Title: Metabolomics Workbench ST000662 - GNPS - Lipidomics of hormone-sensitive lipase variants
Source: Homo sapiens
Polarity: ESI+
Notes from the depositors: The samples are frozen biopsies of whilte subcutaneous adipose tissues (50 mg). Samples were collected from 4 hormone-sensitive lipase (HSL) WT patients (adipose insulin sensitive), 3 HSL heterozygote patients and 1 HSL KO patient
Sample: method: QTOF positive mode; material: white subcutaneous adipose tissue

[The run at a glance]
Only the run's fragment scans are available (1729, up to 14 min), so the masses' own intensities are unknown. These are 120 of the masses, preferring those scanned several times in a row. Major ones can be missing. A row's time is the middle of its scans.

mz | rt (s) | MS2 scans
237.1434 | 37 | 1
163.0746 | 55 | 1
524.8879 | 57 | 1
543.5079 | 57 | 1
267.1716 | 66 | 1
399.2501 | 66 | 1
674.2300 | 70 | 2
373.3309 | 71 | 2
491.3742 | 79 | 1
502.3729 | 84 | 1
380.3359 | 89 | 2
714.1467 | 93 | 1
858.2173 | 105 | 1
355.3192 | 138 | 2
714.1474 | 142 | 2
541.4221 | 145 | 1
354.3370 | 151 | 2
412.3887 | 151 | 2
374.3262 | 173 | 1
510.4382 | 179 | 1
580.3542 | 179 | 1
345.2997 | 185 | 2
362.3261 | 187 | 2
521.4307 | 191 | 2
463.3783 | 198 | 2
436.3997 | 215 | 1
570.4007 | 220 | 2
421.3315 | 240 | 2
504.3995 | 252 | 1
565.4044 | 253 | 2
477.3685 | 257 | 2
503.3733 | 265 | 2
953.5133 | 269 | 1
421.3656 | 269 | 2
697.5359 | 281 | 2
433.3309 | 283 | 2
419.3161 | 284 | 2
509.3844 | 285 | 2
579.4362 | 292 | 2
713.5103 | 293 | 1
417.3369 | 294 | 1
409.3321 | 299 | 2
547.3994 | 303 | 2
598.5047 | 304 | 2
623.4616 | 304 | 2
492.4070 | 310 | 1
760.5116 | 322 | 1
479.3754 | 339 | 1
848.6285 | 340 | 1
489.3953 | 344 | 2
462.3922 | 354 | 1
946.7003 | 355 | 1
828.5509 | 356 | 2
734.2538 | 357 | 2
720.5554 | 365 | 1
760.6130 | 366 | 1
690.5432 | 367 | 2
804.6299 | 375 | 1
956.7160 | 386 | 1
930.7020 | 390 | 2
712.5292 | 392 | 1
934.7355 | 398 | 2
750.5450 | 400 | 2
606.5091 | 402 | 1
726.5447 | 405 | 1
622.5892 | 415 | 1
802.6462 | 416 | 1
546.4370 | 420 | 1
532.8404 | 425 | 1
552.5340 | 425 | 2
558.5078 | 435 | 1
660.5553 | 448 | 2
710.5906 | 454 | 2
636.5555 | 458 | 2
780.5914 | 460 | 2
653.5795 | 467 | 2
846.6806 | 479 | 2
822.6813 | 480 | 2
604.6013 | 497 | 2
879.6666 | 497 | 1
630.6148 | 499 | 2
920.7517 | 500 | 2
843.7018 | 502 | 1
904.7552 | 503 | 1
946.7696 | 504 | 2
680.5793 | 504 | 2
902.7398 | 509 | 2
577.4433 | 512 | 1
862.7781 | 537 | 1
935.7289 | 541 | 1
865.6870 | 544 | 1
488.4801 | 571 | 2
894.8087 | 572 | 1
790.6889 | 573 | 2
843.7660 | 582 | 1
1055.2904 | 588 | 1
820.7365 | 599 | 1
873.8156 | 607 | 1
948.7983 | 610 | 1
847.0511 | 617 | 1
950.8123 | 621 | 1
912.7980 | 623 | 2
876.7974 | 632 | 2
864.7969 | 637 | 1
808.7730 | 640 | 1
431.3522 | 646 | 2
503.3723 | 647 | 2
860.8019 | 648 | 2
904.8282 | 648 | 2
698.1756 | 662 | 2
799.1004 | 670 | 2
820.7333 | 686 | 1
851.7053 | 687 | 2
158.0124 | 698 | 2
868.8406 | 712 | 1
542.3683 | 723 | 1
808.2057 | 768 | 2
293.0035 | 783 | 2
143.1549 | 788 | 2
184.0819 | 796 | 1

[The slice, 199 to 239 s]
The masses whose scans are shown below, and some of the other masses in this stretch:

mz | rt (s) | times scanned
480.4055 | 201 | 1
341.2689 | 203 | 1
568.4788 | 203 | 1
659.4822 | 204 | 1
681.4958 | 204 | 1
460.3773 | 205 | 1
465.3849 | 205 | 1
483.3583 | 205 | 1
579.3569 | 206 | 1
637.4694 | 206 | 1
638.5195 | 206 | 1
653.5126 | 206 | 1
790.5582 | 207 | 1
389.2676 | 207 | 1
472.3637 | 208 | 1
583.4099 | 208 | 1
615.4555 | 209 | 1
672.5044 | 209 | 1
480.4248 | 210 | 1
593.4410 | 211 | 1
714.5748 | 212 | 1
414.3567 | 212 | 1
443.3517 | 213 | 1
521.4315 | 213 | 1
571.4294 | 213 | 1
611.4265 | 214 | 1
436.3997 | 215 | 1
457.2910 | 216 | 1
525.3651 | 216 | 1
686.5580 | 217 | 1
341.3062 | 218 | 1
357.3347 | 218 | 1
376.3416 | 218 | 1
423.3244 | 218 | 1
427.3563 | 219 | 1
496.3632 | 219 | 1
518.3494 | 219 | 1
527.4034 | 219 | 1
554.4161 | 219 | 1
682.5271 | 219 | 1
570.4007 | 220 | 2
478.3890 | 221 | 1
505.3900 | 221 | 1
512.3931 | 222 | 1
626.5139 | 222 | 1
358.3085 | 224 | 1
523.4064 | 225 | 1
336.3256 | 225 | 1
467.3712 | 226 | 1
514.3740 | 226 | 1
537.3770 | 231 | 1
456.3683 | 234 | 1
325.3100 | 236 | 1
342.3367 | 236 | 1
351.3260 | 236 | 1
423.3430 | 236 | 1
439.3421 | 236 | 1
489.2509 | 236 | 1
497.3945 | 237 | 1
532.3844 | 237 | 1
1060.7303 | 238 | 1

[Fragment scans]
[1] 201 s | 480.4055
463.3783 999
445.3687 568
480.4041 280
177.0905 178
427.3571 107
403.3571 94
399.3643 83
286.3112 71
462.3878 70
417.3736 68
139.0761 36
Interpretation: Peaks explained: 463.3783 C29H51O4+, 445.3687 C29H49O3+, 177.0905 C11H13O2+. Likely formula C29H50O4 ([M+NH4]+, ion C29H54NO4+). Confidence 0.98.
Ranked candidates for C29H50O4 [M+NH4]+: 16% CC1=C(CCC(C)(O)CCCC(C)CCCC(C)CCCC(C)C)C(=O)C2(C)OC2(C)C1=O | 15% Alpha-Tocospiro A, CC(=O)C1(O)C(C)=C(C)C(=O)C12CCC(C)(CCCC(C)CCCC(C)CCCC(C)C)O2 | 10% CC1=C(C)C(=O)C2(CCC(C)(O)CCCC(C)CCCC(C)CCCC(C)C)OC2(C)C1=O | 7% CC1=C2CCC(C)(CCCC(C)CCCC(C)CCCC(C)C)OC23OC3(C)C(C)(O)C1=O | 5% CC(=O)C12OC(C)(CCCC(C)CCCC(C)CCCC(C)C)CCC1(O)C(=O)C(C)=C2C | 47% not listed

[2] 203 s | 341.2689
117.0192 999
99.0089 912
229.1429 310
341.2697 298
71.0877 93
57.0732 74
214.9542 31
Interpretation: Peaks explained: 229.1429 C12H21O4+, 117.0192 C4H5O4+, 99.0089 C4H3O3+. [M+H]+ of C20H36O4, probably Bis(2-ethylhexyl), CCCCC(CC)COC(=O)C=CC(=O)OCC(CC)CCCC. Confidence 0.80. Likely class: Fatty Acyls.
Ranked candidates for C20H36O4 [M+H]+: 80% Bis(2-ethylhexyl), CCCCC(CC)COC(=O)C=CC(=O)OCC(CC)CCCC | 20% not listed

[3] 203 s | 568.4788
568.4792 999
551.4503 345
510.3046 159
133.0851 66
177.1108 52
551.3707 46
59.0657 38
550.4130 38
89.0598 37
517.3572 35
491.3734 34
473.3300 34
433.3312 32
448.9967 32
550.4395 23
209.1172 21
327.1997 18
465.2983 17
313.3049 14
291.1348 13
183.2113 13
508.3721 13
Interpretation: Ion formula probably C30H66NO8+. This spectrum alone may not be enough to confirm it. Confidence 0.65.
Ranked candidates for C30H62O8 [M+NH4]+: 26% CCCCCCCCCCCCCCCCOCCOCCOCCOCCOCCOCCOCCO | 74% not listed

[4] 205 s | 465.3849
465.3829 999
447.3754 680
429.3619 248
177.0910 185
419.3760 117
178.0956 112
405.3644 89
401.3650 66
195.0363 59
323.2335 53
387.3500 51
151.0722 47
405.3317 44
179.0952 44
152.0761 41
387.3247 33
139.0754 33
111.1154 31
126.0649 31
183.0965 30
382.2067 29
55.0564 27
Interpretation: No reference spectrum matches. Formula: undetermined. Precursor loses H2O to 447.3754, C2H4O2 to 405.3644.

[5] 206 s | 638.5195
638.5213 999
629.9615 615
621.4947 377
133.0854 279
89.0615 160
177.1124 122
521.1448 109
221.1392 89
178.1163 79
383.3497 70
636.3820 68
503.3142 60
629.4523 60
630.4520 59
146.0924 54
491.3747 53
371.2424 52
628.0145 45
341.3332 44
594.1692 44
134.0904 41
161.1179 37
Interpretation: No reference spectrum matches. Formula: undetermined. Precursor loses NH3 to 621.4947. Low-mass fragments fit 161.1179 C8H17O3+.

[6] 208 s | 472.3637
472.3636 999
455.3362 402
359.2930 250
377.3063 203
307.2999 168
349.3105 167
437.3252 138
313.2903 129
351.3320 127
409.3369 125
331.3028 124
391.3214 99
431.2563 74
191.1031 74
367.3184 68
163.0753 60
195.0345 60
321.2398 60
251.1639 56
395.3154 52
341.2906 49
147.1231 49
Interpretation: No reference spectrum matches. Formula: undetermined.

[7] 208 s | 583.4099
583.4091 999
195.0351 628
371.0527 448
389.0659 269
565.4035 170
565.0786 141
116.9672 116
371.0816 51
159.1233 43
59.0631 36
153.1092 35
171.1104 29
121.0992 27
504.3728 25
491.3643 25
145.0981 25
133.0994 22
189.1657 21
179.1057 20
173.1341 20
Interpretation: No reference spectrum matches. Formula: undetermined. Precursor loses H2O to 565.4035. Low-mass fragments fit 159.1233 C6H15N4O+.

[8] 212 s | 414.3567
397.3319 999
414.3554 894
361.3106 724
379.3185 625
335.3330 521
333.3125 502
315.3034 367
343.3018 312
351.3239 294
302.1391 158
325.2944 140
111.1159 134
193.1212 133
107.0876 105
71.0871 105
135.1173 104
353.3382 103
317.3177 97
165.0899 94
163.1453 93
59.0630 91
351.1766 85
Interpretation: Fragment formulas: 397.3319 C24H45O4+, 379.3185 C24H43O3+, 361.3106 C24H41O2+, 335.3330 C23H43O+. Ion formula C24H48NO4+; adduct and structure open. Confidence 0.99.

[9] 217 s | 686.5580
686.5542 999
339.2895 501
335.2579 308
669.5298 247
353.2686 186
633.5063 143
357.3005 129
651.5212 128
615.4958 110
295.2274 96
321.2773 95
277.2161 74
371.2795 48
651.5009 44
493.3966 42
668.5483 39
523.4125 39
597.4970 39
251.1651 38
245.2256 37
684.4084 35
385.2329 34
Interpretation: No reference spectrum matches. Tentative formulas, best first: C39H76NO8+, score 0.73. Under C39H76NO8+: assigned product ions: 669.5298 C39H73O8+, 353.2686 C21H37O4+, 339.2895 C21H39O3+, 335.2579 C21H35O3+. Precursor loses H2O + NH3 to 651.5212.

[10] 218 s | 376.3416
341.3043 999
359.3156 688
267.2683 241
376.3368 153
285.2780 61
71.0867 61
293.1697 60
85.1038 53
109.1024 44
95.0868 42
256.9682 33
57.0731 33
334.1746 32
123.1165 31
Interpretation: Assigned ions: 359.3156 C21H43O4+, 341.3043 C21H41O3+. Likely formula C21H42O4 ([M+NH4]+, ion C21H46NO4+). Confidence 1.00. Likely class: Glycerolipids.

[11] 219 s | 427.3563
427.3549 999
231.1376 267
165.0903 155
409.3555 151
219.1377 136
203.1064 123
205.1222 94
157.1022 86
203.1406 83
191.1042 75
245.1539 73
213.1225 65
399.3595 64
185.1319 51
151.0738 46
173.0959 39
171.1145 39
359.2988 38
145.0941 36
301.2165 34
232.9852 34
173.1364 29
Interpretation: Assigned ions: 231.1376 C15H19O2+, 219.1377 C14H19O2+, 203.1064 C13H15O2+, 165.0903 C10H13O2+. Ion formula C29H47O2+; adduct and structure open. Confidence 0.90.
Ranked candidates for C29H46O2 [M+H]+: 15% CC(C)=CCCC(C)=CCCC(C)CCCC1(C)CCc2c(C)c(O)c(C)c(C)c2O1 | 5% C=CC(C(C)CCC=C(C)CCCC(C)C)C1(C)CCc2c(C)c(O)c(C)c(C)c2O1 | 80% not listed

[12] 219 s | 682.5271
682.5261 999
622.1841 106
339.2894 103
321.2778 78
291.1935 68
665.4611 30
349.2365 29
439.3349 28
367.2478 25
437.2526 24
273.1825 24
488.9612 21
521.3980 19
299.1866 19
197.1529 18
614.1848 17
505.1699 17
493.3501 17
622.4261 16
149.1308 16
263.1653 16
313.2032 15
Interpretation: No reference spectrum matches. Formula: undetermined.

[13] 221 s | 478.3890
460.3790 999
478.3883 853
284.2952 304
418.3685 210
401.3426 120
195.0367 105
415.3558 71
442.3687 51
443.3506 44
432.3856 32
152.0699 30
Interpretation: Fragments: 460.3790 C29H50NO3+, 284.2952 C18H38NO+. Ion formula probably C29H52NO4+. Confidence 0.74.

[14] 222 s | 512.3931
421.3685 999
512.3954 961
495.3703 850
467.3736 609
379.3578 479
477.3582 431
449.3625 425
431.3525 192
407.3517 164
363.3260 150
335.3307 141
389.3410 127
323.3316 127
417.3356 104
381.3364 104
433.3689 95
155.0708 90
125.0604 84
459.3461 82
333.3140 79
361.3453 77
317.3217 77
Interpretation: Peaks explained: 495.3703 C29H51O6+, 421.3685 C27H49O3+. Likely formula C29H50O6 ([M+NH4]+, ion C29H54NO6+). Confidence 0.88.

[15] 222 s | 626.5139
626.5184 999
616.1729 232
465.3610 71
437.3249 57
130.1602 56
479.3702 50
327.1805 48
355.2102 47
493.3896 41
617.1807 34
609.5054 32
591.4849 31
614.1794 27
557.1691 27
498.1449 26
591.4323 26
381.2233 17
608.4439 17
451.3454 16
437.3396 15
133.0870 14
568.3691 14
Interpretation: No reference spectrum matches. Formula: undetermined. Low-mass fragments fit 133.0870 C6H13O3+, 130.1602 C8H20N+.

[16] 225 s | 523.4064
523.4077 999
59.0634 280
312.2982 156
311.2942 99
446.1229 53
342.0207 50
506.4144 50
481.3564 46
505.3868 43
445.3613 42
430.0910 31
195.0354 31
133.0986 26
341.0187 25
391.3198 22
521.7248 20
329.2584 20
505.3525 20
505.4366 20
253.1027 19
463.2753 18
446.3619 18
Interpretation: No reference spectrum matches. Formula: undetermined. Precursor loses C6H6 to 445.3613.

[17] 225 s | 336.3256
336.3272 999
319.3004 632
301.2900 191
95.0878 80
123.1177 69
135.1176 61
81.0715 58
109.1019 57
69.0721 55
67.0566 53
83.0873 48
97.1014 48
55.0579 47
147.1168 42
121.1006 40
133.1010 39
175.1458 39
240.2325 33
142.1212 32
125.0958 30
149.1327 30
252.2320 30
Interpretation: Fragments: 319.3004 C22H39O+, 301.2900 C22H37+, 123.1177 C9H15+. Ion formula C22H42NO+; adduct and structure open. Confidence 0.99.

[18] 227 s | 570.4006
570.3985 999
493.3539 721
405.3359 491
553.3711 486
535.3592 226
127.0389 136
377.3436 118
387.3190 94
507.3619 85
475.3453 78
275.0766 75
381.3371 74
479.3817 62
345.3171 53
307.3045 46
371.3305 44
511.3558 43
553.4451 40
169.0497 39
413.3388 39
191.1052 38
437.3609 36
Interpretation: Peaks explained: 493.3539 C30H45N4O2+, 405.3359 C26H45O3+, 377.3436 C25H45O2+, 127.0389 C6H7O3+. Ion formula probably C32H52N5O4+. Confidence 0.52.

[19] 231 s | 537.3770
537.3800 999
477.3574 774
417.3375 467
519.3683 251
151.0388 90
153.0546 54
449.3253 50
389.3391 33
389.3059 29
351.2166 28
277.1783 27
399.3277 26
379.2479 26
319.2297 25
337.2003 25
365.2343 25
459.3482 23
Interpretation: Ion formula probably C31H53O7+. Confidence 0.62.

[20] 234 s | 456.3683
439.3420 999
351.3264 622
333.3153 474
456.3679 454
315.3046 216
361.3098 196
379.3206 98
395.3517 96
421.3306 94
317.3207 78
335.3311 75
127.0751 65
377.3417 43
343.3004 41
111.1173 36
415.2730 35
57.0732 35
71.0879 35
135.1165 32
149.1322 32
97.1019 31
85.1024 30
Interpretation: Assigned product ions: 439.3420 C26H47O5+, 351.3264 C23H43O2+. Likely formula C26H46O5 ([M+NH4]+, ion C26H50NO5+). Confidence 0.99. Likely class: Fatty Acyls.
Ranked candidates for C26H46O5 [M+NH4]+: 46% CCCCCCCCCCCCCCCCCC=C1CC(CO)(COC(C)=O)OC1=O | 54% not listed

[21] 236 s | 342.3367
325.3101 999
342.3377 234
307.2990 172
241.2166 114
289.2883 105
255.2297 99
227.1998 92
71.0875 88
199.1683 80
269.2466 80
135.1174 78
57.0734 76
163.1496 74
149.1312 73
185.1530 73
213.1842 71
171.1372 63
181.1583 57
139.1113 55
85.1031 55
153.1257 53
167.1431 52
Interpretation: Assigned ions: 325.3101 C21H41O2+, 307.2990 C21H39O+, 241.2166 C15H29O2+. Ion formula probably C21H44NO2+. Confidence 0.84.
Ranked candidates for C21H40O2 [M+NH4]+: 18% 10-[(1R,2S)-2-octylcyclopropyl]decanoic acid, CCCCCCCCC1CC1CCCCCCCCCC(=O)O | 7% CCCCCCC1CC1CCCCCCCCCCCC(=O)O (in silico) | 75% not listed

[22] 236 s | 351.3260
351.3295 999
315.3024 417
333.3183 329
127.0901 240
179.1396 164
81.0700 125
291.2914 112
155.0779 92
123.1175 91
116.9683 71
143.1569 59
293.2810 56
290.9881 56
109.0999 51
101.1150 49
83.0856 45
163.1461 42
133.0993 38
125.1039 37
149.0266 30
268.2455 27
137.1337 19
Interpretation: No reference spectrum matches. Formula: undetermined. Precursor loses H2O to 333.3183. Low-mass fragments fit 123.1175 C9H15+, 83.0856 C6H11+, 81.0700 C6H9+.

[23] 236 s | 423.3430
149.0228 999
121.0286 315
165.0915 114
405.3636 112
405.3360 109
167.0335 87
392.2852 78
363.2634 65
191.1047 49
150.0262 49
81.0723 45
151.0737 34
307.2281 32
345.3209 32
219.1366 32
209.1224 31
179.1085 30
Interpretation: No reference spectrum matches. Tentative formulas, best first: C24H48NaO4+, score 0.11. Precursor loses H2O to 405.3360.

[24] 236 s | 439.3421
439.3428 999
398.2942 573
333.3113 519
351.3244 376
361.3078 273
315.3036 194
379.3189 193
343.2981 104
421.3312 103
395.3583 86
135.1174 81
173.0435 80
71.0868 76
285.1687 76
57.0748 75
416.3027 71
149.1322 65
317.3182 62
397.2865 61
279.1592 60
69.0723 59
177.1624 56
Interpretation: Comes out with scan 20, and together they fit one molecule, C26H46O5, as [M+NH4]+ there and [M+H]+ here. So this ion is probably C26H47O5+.

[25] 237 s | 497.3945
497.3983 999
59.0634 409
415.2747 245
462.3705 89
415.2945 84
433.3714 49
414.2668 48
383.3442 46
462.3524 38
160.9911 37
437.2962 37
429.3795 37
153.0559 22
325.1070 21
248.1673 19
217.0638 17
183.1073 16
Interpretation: Ion formula C28H53N2O5+; adduct and structure open. Another ion of the same compound would help confirm this.

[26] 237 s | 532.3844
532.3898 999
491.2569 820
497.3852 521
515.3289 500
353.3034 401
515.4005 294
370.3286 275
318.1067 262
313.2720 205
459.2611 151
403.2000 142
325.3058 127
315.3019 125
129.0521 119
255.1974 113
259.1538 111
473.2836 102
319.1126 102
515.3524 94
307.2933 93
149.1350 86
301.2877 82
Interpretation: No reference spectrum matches. Formula: undetermined.

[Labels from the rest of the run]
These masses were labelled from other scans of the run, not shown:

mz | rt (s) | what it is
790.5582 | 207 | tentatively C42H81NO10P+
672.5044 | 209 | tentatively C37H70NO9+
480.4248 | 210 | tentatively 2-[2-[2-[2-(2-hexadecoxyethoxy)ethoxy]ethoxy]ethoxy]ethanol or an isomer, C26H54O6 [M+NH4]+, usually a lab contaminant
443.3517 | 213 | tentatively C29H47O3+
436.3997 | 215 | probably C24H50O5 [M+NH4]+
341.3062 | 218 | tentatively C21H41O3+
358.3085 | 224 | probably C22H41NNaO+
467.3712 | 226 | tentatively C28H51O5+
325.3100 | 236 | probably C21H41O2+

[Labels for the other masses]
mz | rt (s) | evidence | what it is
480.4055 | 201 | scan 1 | probably C29H50O4 [M+NH4]+
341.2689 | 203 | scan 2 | likely Bis(2-ethylhexyl), C20H36O4 [M+H]+, usually a lab contaminant
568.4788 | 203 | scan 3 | tentatively C30H66NO8+
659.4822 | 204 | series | probably an ethoxylated polymer, one of a series 44.026 Da apart in neutral mass
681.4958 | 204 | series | probably an ethoxylated polymer, one of a series 44.026 Da apart in neutral mass
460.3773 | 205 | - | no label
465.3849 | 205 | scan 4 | no label
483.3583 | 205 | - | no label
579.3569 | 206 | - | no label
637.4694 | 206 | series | probably an ethoxylated polymer, one of a series 44.026 Da apart in neutral mass
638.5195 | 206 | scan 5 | no label
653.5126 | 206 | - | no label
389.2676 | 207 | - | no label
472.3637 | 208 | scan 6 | no label
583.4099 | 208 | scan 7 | no label
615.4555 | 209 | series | probably an ethoxylated polymer, one of a series 44.026 Da apart in neutral mass
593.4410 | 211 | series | probably an ethoxylated polymer, one of a series 44.026 Da apart in neutral mass
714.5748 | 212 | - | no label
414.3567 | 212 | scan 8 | C24H48NO4+
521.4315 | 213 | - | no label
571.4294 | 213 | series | probably an ethoxylated polymer, one of a series 44.026 Da apart in neutral mass
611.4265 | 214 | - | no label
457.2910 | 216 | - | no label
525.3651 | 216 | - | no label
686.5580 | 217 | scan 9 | no label
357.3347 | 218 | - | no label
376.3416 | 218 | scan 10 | probably C21H42O4 [M+NH4]+
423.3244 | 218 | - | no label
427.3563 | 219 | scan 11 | C29H47O2+
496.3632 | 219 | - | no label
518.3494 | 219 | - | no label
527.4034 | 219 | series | probably an ethoxylated polymer, one of a series 44.026 Da apart in neutral mass
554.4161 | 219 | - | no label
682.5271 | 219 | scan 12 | no label
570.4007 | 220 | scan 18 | tentatively C32H52N5O4+
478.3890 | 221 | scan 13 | tentatively C29H52NO4+
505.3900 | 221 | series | probably an ethoxylated polymer, one of a series 44.026 Da apart in neutral mass
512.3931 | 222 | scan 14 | probably C29H50O6 [M+NH4]+
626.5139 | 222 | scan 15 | no label
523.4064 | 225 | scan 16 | no label
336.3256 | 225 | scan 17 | C22H42NO+
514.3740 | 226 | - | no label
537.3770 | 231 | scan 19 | tentatively C31H53O7+
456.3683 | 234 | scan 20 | probably C26H46O5 [M+NH4]+
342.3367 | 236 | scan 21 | tentatively C21H44NO2+
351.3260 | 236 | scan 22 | no label
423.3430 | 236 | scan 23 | no label
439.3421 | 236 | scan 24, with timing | probably [M+H]+ of the molecule that gives 456.3683 (C26H46O5)
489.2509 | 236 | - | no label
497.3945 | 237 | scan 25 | probably C28H53N2O5+
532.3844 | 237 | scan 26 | no label
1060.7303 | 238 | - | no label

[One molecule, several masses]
- At 234 s, 2 masses probably come from one molecule, C26H46O5: 456.3683 [M+NH4]+ and 439.3421 [M+H]+.